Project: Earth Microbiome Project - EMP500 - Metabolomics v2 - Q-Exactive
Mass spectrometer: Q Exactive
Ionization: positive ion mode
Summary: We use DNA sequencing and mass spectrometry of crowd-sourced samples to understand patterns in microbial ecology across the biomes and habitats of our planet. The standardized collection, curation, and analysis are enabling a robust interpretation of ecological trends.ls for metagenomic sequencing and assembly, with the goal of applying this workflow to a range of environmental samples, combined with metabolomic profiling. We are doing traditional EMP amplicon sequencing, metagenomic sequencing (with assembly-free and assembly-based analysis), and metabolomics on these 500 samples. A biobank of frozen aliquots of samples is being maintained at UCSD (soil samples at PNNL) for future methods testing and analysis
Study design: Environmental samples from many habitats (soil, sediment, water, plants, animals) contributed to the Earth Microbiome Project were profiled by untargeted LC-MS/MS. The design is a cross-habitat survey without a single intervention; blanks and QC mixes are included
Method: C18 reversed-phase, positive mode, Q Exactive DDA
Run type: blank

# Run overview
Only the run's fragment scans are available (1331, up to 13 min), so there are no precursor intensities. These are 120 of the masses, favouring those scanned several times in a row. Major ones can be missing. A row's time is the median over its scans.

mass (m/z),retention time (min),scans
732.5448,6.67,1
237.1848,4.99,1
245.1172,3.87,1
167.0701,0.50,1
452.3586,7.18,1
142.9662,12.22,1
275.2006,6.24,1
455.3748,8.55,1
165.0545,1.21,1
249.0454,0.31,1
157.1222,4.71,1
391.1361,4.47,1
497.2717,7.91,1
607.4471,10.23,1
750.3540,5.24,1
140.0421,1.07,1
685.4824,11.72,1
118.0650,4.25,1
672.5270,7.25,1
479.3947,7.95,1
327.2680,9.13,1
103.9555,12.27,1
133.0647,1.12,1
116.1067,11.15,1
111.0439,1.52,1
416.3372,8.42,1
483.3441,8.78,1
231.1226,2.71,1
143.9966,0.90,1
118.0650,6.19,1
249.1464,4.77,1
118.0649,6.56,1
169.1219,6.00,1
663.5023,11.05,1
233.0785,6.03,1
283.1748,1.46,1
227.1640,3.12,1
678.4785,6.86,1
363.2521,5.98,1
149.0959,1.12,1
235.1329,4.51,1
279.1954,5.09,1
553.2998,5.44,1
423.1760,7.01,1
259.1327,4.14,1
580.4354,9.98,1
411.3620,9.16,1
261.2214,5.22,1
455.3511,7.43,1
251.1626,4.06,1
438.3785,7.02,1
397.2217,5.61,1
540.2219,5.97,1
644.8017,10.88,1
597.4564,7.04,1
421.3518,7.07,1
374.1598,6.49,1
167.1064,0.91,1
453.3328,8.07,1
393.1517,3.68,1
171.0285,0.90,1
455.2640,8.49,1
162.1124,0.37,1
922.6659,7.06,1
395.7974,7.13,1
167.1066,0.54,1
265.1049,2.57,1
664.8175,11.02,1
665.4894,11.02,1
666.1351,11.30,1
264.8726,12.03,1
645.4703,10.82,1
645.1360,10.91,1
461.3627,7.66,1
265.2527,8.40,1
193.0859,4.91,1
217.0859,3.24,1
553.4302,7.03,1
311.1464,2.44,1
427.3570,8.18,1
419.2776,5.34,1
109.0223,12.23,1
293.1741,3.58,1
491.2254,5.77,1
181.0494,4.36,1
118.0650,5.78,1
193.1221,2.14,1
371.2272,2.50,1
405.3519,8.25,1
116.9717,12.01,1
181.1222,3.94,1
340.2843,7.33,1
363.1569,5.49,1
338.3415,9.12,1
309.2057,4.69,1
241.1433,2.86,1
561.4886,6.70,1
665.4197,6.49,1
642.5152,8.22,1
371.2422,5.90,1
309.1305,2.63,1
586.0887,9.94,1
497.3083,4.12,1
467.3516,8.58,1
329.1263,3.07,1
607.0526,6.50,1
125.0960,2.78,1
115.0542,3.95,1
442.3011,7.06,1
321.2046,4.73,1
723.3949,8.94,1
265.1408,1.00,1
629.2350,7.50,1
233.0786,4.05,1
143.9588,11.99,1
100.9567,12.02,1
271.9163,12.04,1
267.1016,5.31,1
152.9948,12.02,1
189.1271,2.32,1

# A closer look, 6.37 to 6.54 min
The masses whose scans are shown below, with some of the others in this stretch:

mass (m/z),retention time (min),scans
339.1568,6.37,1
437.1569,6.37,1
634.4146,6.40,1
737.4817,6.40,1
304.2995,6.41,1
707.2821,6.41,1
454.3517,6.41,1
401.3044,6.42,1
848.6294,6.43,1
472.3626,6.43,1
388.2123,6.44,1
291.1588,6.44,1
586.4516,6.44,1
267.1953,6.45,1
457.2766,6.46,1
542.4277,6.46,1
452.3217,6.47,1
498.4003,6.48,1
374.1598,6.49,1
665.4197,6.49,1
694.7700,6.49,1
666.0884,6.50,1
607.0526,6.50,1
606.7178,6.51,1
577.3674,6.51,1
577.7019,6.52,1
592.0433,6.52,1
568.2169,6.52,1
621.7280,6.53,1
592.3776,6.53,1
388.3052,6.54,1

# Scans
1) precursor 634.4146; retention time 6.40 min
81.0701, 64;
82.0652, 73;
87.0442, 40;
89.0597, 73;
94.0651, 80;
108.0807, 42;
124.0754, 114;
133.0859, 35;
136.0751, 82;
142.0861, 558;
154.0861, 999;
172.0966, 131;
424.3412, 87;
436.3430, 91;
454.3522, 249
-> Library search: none. Formula candidates: C32H60NO11+, score 0.42. Neutral losses: C6H12O6 to 454.3522. Low-mass fragments fit 172.0966 C8H14NO3+, 154.0861 C8H12NO2+, 142.0861 C7H12NO2+, 124.0754 C7H10NO+, 94.0651 C6H8N+, 89.0597 C4H9O2+, 82.0652 C5H8N+, 81.0701 C6H9+.

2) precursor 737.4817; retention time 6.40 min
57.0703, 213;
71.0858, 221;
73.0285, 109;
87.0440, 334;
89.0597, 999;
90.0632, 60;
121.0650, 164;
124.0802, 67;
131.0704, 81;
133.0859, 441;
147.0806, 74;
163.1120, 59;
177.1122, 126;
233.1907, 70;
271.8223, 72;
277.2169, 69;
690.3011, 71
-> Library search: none. Formula candidates: C41H69O11+, score 0.35. Low-mass fragments fit 163.1120 C11H15O+, 133.0859 C6H13O3+, 131.0704 C6H11O3+, 121.0650 C8H9O+, 89.0597 C4H9O2+, 87.0440 C4H7O2+, 73.0285 C3H5O2+, 71.0858 C5H11+, 57.0703 C4H9+. Commonly read as 133.0859 (polyethylene glycol unit), 89.0597 (polyethylene glycol unit), though other structures fit.

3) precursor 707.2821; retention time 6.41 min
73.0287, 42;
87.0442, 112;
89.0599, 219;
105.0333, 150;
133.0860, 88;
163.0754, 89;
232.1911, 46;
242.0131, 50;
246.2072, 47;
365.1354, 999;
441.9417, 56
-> Best ion formula, uncertain: C40H44NaO10+. A better scan would help confirm this.
Peaks:
- 73.0287 C3H5O2+
- 87.0442 C4H7O2+
- 105.0333 C7H5O+
- 163.0754 C10H11O2+
- 365.1354 C20H22NaO5+

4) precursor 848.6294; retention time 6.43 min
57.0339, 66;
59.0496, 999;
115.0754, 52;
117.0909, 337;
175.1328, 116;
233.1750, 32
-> Likely CC(O)COC(C)COC(C)COC(C)COC(C)COC(C)COC(C)COC(C)COC(C)COC(C)COC(C)COC(C)COC(C)COC(C)CO (C42H86O15, [M+NH4]+). Class: Organooxygen compounds.
Structure candidates for C42H86O15 [M+NH4]+, most likely first:
- CC(O)COC(C)COC(C)COC(C)COC(C)COC(C)COC(C)COC(C)COC(C)COC(C)COC(C)COC(C)COC(C)COC(C)CO, p=0.78
- something else, p=0.22
Peaks:
- 57.0339 C3H5O+
- 59.0496 C3H7O+
- 115.0754 C6H11O2+
- 117.0909 C6H13O2+
- 175.1328 C9H19O3+

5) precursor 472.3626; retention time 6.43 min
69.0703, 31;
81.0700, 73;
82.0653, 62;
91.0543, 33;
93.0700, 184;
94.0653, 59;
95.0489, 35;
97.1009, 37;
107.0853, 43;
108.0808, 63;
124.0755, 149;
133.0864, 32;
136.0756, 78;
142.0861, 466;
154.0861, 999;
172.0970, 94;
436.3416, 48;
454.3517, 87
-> Tentatively the lipid Cer 26:2;O5 (C26H49NO6, [M+H]+).
Peaks:
- 81.0700 C6H9+
- 82.0653 C5H8N+
- 93.0700 C7H9+
- 94.0653 C6H8N+
- 107.0853 C8H11+
- 108.0808 C7H10N+
- 124.0755 C7H10NO+
- 136.0756 C8H10NO+
- 142.0861 C7H12NO2+
- 154.0861 C8H12NO2+
- 172.0970 C8H14NO3+
- 436.3416 C26H46NO4+ (loss of 2 H2O)
- 454.3517 C26H48NO5+ (loss of H2O)

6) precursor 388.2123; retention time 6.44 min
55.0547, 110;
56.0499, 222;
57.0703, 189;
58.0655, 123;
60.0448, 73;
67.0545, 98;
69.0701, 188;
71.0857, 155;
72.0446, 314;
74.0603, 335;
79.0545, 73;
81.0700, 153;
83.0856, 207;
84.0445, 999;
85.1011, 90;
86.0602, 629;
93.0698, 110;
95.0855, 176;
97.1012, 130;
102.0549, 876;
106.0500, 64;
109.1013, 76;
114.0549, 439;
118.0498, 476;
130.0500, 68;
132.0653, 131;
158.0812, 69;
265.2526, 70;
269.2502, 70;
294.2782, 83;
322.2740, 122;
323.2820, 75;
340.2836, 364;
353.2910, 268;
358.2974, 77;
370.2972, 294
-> Best ion formula, uncertain: C22H30NO5+. A better scan would help confirm this.
Peaks:
- 55.0547 C4H7+
- 56.0499 C3H6N+
- 57.0703 C4H9+
- 58.0655 C3H8N+
- 60.0448 C2H6NO+
- 67.0545 C5H7+
- 69.0701 C5H9+
- 71.0857 C5H11+
- 72.0446 C3H6NO+
- 74.0603 C3H8NO+
- 79.0545 C6H7+
- 81.0700 C6H9+
- 83.0856 C6H11+
- 84.0445 C4H6NO+
- 85.1011 C6H13+
- 86.0602 C4H8NO+
- 93.0698 C7H9+
- 95.0855 C7H11+
- 97.1012 C7H13+
- 102.0549 C4H8NO2+
- 106.0500 C3H8NO3+
- 109.1013 C8H13+
- 114.0549 C5H8NO2+
- 118.0498 C4H8NO3+
- 130.0500 C5H8NO3+
- 132.0653 C5H10NO3+
- 158.0812 C7H12NO3+

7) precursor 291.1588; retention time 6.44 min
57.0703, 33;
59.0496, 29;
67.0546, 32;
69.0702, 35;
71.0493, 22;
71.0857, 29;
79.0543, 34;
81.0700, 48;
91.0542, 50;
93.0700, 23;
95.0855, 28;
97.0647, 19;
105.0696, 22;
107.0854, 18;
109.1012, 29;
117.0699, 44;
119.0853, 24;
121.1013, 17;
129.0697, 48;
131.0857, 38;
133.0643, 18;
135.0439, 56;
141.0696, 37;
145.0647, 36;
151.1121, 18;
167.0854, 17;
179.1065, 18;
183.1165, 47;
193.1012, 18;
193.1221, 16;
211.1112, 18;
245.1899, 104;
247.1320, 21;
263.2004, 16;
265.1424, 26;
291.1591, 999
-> Best ion formula, uncertain: C17H23O4+.
Peaks:
- 57.0703 C4H9+
- 59.0496 C3H7O+
- 67.0546 C5H7+
- 69.0702 C5H9+
- 71.0493 C4H7O+
- 71.0857 C5H11+
- 79.0543 C6H7+
- 81.0700 C6H9+
- 91.0542 C7H7+
- 93.0700 C7H9+
- 95.0855 C7H11+
- 97.0647 C6H9O+
- 105.0696 C8H9+
- 107.0854 C8H11+
- 109.1012 C8H13+
- 117.0699 C9H9+
- 119.0853 C9H11+
- 121.1013 C9H13+
- 129.0697 C10H9+
- 131.0857 C10H11+
- 133.0643 C9H9O+
- 135.0439 C8H7O2+
- 141.0696 C11H9+
- 145.0647 C10H9O+
- 151.1121 C10H15O+
- 179.1065 C11H15O2+
- 183.1165 C14H15+
- 193.1012 C15H13+
- 193.1221 C12H17O2+ (loss of C5H6O2)
- 211.1112 C15H15O+
- 247.1320 C15H19O3+ (loss of C2H4O)
- 265.1424 C15H21O4+ (loss of C2H2)
- 291.1591 C17H23O4+ precursor

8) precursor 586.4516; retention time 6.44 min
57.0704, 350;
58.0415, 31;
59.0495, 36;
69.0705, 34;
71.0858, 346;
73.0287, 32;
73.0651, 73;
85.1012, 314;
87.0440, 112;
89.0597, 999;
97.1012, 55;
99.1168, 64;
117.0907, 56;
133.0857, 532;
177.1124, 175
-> Tentatively CCCCCCCCCCCOCCOCCOCCOCCOCCOCCOCCOCCOCCO or a related isomer (C29H60O10, [M+NH4]+). Class: Organooxygen compounds.
Peaks:
- 57.0704 C4H9+
- 71.0858 C5H11+
- 73.0651 C4H9O+
- 85.1012 C6H13+
- 87.0440 C4H7O2+
- 89.0597 C4H9O2+
- 97.1012 C7H13+
- 99.1168 C7H15+
- 117.0907 C6H13O2+
- 133.0857 C6H13O3+
- 177.1124 C8H17O4+

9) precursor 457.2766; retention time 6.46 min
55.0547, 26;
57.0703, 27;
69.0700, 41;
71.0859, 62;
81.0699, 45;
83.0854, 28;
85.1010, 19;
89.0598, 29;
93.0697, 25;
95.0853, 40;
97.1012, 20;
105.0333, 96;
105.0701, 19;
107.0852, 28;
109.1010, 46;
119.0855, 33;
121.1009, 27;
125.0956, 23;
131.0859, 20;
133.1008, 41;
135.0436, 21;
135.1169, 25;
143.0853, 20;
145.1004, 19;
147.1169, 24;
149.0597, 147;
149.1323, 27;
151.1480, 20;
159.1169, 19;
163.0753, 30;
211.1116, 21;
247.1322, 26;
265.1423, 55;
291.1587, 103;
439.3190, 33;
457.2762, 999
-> [M+Na]+ of C22H42O8; best candidate, uncertain: Bis[2-(2-butoxyethoxy)ethyl] hexandioate, CCCCOCCOCCOC(=O)CCCCC(=O)OCCOCCOCCCC. This ion alone may not settle the call.
Peaks:
- 55.0547 C4H7+
- 57.0703 C4H9+
- 69.0700 C5H9+
- 71.0859 C5H11+
- 81.0699 C6H9+
- 83.0854 C6H11+
- 85.1010 C6H13+
- 89.0598 C4H9O2+
- 93.0697 C7H9+
- 95.0853 C7H11+
- 97.1012 C7H13+
- 105.0333 C7H5O+
- 105.0701 C8H9+
- 107.0852 C8H11+
- 109.1010 C8H13+
- 119.0855 C9H11+
- 121.1009 C9H13+
- 125.0956 C8H13O+
- 131.0859 C10H11+
- 133.1008 C10H13+
- 135.0436 C8H7O2+
- 135.1169 C10H15+
- 143.0853 C11H11+
- 145.1004 C11H13+
- 147.1169 C11H15+
- 149.0597 C9H9O2+
- 149.1323 C11H17+
- 151.1480 C11H19+
- 159.1169 C12H15+
- 163.0753 C10H11O2+
- 211.1116 C15H15O+
- 247.1322 C15H19O3+
- 457.2762 C22H42NaO8+ precursor

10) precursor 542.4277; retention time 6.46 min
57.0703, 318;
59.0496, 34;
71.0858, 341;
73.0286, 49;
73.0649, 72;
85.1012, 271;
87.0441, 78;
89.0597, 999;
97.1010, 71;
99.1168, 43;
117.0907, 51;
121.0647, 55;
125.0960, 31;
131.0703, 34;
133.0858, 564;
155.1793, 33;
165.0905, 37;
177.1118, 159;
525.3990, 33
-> Tentatively CCCCCCCCCCCOCCOCCOCCOCCOCCOCCOCCOCCO or a related isomer (C27H56O9, [M+NH4]+). Class: Organooxygen compounds.
Peaks:
- 57.0703 C4H9+
- 71.0858 C5H11+
- 73.0286 C3H5O2+
- 73.0649 C4H9O+
- 85.1012 C6H13+
- 87.0441 C4H7O2+
- 89.0597 C4H9O2+
- 97.1010 C7H13+
- 99.1168 C7H15+
- 117.0907 C6H13O2+
- 121.0647 C8H9O+
- 133.0858 C6H13O3+
- 177.1118 C8H17O4+

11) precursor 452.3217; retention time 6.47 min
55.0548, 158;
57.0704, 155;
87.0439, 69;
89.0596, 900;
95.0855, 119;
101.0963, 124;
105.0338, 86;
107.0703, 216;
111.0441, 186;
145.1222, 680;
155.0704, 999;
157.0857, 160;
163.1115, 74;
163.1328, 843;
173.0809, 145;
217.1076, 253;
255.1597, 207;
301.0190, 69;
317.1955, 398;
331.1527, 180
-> Appears at about the same time as scan 9, and together they fit one molecule, C22H42O8, as [M+Na]+ there and [M+NH4]+ here. [M+NH4]+ of C22H42O8; best candidate, uncertain: Bis[2-(2-butoxyethoxy)ethyl] hexandioate, CCCCOCCOCCOC(=O)CCCCC(=O)OCCOCCOCCCC.
Structure candidates for C22H42O8 [M+NH4]+, most likely first:
- Bis[2-(2-butoxyethoxy)ethyl] hexandioate, CCCCOCCOCCOC(=O)CCCCC(=O)OCCOCCOCCCC, p=0.70
- bis[2-(2-butoxyethoxy)ethyl] 2-propylpropanedioate, CCCCOCCOCCOC(=O)C(CCC)C(=O)OCCOCCOCCCC, p=0.03
- something else, p=0.27
Peaks:
- 55.0548 C4H7+
- 57.0704 C4H9+
- 87.0439 C4H7O2+
- 89.0596 C4H9O2+
- 95.0855 C7H11+
- 101.0963 C6H13O+
- 105.0338 C7H5O+
- 107.0703 C4H11O3+
- 111.0441 C6H7O2+
- 145.1222 C8H17O2+
- 155.0704 C8H11O3+
- 157.0857 C8H13O3+
- 163.1115 C11H15O+
- 163.1328 C8H19O3+
- 173.0809 C8H13O4+
- 217.1076 C10H17O5+

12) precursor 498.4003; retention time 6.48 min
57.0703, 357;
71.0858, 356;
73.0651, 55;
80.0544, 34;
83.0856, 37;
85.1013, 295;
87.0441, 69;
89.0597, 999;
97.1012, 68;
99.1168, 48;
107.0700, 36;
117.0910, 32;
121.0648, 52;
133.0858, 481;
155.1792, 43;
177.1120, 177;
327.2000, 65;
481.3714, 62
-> Tentatively CCCCCCCCCCCOCCOCCOCCOCCOCCOCCOCCO or a related isomer (C25H52O8, [M+NH4]+). Class: Organooxygen compounds.
Peaks:
- 57.0703 C4H9+
- 71.0858 C5H11+
- 73.0651 C4H9O+
- 85.1013 C6H13+
- 87.0441 C4H7O2+
- 89.0597 C4H9O2+
- 97.1012 C7H13+
- 99.1168 C7H15+
- 121.0648 C8H9O+
- 133.0858 C6H13O3+
- 155.1792 C11H23+
- 177.1120 C8H17O4+
- 327.2000 C14H31O8+

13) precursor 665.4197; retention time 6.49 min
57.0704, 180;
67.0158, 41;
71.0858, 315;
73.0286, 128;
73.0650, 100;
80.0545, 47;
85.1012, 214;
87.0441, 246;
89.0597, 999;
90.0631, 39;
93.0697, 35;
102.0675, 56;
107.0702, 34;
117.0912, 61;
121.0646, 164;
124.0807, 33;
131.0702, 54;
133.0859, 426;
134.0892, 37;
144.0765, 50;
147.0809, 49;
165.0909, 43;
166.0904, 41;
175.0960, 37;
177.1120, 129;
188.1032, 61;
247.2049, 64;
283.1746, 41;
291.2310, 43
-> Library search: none. No confident formula. Low-mass fragments fit 133.0859 C6H13O3+, 131.0702 C6H11O3+, 121.0646 C8H9O+, 117.0912 C6H13O2+, 89.0597 C4H9O2+, 87.0441 C4H7O2+, 85.1012 C6H13+, 73.0650 C4H9O+, 73.0286 C3H5O2+, 71.0858 C5H11+, 57.0704 C4H9+. Commonly read as 133.0859 (polyethylene glycol unit), 89.0597 (polyethylene glycol unit), though other structures fit.

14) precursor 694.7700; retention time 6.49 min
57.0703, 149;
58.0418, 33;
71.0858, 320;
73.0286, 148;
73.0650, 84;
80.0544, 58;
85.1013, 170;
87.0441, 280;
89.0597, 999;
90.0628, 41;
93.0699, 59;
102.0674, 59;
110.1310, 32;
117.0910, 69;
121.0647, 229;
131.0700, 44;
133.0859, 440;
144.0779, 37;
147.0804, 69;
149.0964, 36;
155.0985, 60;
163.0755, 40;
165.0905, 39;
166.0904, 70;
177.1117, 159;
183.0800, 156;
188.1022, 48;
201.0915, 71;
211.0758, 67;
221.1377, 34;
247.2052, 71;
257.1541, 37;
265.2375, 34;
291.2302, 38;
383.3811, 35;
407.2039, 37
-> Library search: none. No confident formula. Low-mass fragments fit 133.0859 C6H13O3+, 121.0647 C8H9O+, 117.0910 C6H13O2+, 93.0699 C7H9+, 89.0597 C4H9O2+, 87.0441 C4H7O2+, 85.1013 C6H13+, 73.0650 C4H9O+, 73.0286 C3H5O2+, 71.0858 C5H11+, 57.0703 C4H9+. Commonly read as 133.0859 (polyethylene glycol unit), 89.0597 (polyethylene glycol unit), though other structures fit.

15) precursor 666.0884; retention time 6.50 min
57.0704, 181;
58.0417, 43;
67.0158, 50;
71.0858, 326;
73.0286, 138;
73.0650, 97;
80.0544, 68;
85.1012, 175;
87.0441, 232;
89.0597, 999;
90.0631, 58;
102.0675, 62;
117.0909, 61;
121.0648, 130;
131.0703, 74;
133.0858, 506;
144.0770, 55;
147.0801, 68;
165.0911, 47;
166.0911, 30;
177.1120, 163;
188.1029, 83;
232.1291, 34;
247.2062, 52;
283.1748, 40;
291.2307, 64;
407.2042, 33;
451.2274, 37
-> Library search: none. No confident formula. Low-mass fragments fit 144.0770 C5H10N3O2+, 133.0858 C6H13O3+, 131.0703 C6H11O3+, 121.0648 C8H9O+, 117.0909 C6H13O2+, 89.0597 C4H9O2+, 87.0441 C4H7O2+, 85.1012 C6H13+, 73.0650 C4H9O+, 73.0286 C3H5O2+, 71.0858 C5H11+, 57.0704 C4H9+. Commonly read as 133.0858 (polyethylene glycol unit), 89.0597 (polyethylene glycol unit), though other structures fit.

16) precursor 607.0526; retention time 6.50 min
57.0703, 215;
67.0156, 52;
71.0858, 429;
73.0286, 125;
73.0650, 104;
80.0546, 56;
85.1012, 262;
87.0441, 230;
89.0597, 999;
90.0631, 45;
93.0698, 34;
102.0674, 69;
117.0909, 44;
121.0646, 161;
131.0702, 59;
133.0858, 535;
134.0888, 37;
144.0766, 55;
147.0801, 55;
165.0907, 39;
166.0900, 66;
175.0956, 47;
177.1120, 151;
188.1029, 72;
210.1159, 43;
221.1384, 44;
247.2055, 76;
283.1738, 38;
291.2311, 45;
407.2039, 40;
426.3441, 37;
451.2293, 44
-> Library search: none. No confident formula. Low-mass fragments fit 144.0766 C5H10N3O2+, 133.0858 C6H13O3+, 131.0702 C6H11O3+, 121.0646 C8H9O+, 89.0597 C4H9O2+, 87.0441 C4H7O2+, 85.1012 C6H13+, 73.0650 C4H9O+, 73.0286 C3H5O2+, 71.0858 C5H11+, 57.0703 C4H9+. Commonly read as 133.0858 (polyethylene glycol unit), 89.0597 (polyethylene glycol unit), though other structures fit.

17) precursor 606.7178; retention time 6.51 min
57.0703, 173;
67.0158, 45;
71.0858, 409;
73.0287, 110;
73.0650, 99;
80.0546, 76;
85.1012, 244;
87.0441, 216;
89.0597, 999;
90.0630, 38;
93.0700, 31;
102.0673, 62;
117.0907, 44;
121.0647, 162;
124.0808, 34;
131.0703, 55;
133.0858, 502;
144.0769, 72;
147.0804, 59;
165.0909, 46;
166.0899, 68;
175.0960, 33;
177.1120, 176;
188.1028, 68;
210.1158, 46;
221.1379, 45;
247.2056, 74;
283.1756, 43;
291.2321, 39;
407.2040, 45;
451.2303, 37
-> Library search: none. No confident formula. Low-mass fragments fit 144.0769 C5H10N3O2+, 133.0858 C6H13O3+, 131.0703 C6H11O3+, 121.0647 C8H9O+, 89.0597 C4H9O2+, 87.0441 C4H7O2+, 85.1012 C6H13+, 73.0650 C4H9O+, 73.0287 C3H5O2+, 71.0858 C5H11+, 57.0703 C4H9+. Commonly read as 133.0858 (polyethylene glycol unit), 89.0597 (polyethylene glycol unit), though other structures fit.

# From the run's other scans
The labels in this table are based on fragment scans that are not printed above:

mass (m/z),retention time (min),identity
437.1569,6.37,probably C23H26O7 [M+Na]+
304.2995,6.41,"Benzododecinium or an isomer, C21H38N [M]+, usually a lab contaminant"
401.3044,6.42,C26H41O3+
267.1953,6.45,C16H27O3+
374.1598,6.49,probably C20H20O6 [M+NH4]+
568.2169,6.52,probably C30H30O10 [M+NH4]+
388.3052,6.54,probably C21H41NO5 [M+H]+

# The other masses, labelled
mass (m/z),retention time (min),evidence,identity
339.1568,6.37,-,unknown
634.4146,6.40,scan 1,unknown
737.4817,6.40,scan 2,unknown
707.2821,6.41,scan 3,tentatively C40H44NaO10+
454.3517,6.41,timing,probably [M+H-H2O]+ of the molecule that gives 472.3626 (tentatively Cer 26:2;O5)
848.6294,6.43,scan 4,"likely CC(O)COC(C)COC(C)COC(C)COC(C)COC(C)COC(C)COC(C)COC(C)COC(C)COC(C)COC(C)COC(C)COC(C)CO, C42H86O15 [M+NH4]+, usually a lab contaminant"
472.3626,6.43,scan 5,"tentatively Cer 26:2;O5, C26H49NO6 [M+H]+"
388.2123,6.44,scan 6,tentatively C22H30NO5+
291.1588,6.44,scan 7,tentatively C17H23O4+
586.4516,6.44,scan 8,"tentatively CCCCCCCCCCCOCCOCCOCCOCCOCCOCCOCCOCCOCCO or an isomer, C29H60O10 [M+NH4]+, usually a lab contaminant"
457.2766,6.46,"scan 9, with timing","probably [M+Na]+ of the molecule that gives 452.3217 (tentatively Bis[2-(2-butoxyethoxy)ethyl] hexandioate), usually a lab contaminant"
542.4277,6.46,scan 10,"tentatively CCCCCCCCCCCOCCOCCOCCOCCOCCOCCOCCOCCO or an isomer, C27H56O9 [M+NH4]+, usually a lab contaminant"
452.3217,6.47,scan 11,"tentatively Bis[2-(2-butoxyethoxy)ethyl] hexandioate, C22H42O8 [M+NH4]+, usually a lab contaminant"
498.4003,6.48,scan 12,"tentatively CCCCCCCCCCCOCCOCCOCCOCCOCCOCCOCCO or an isomer, C25H52O8 [M+NH4]+, usually a lab contaminant"
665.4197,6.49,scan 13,unknown
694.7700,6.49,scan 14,unknown
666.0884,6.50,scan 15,unknown
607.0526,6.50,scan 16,unknown
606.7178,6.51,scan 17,unknown
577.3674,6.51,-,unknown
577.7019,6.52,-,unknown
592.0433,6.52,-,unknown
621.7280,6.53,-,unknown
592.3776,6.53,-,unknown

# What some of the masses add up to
- At 6.43 min, 2 masses probably come from one molecule, tentatively Cer 26:2;O5 (C26H49NO6): 472.3626 [M+H]+ and 454.3517 [M+H-H2O]+.
- At 6.47 min, 2 masses probably come from one molecule, tentatively Bis[2-(2-butoxyethoxy)ethyl] hexandioate (C22H42O8), usually a lab contaminant: 452.3217 [M+NH4]+ and 457.2766 [M+Na]+.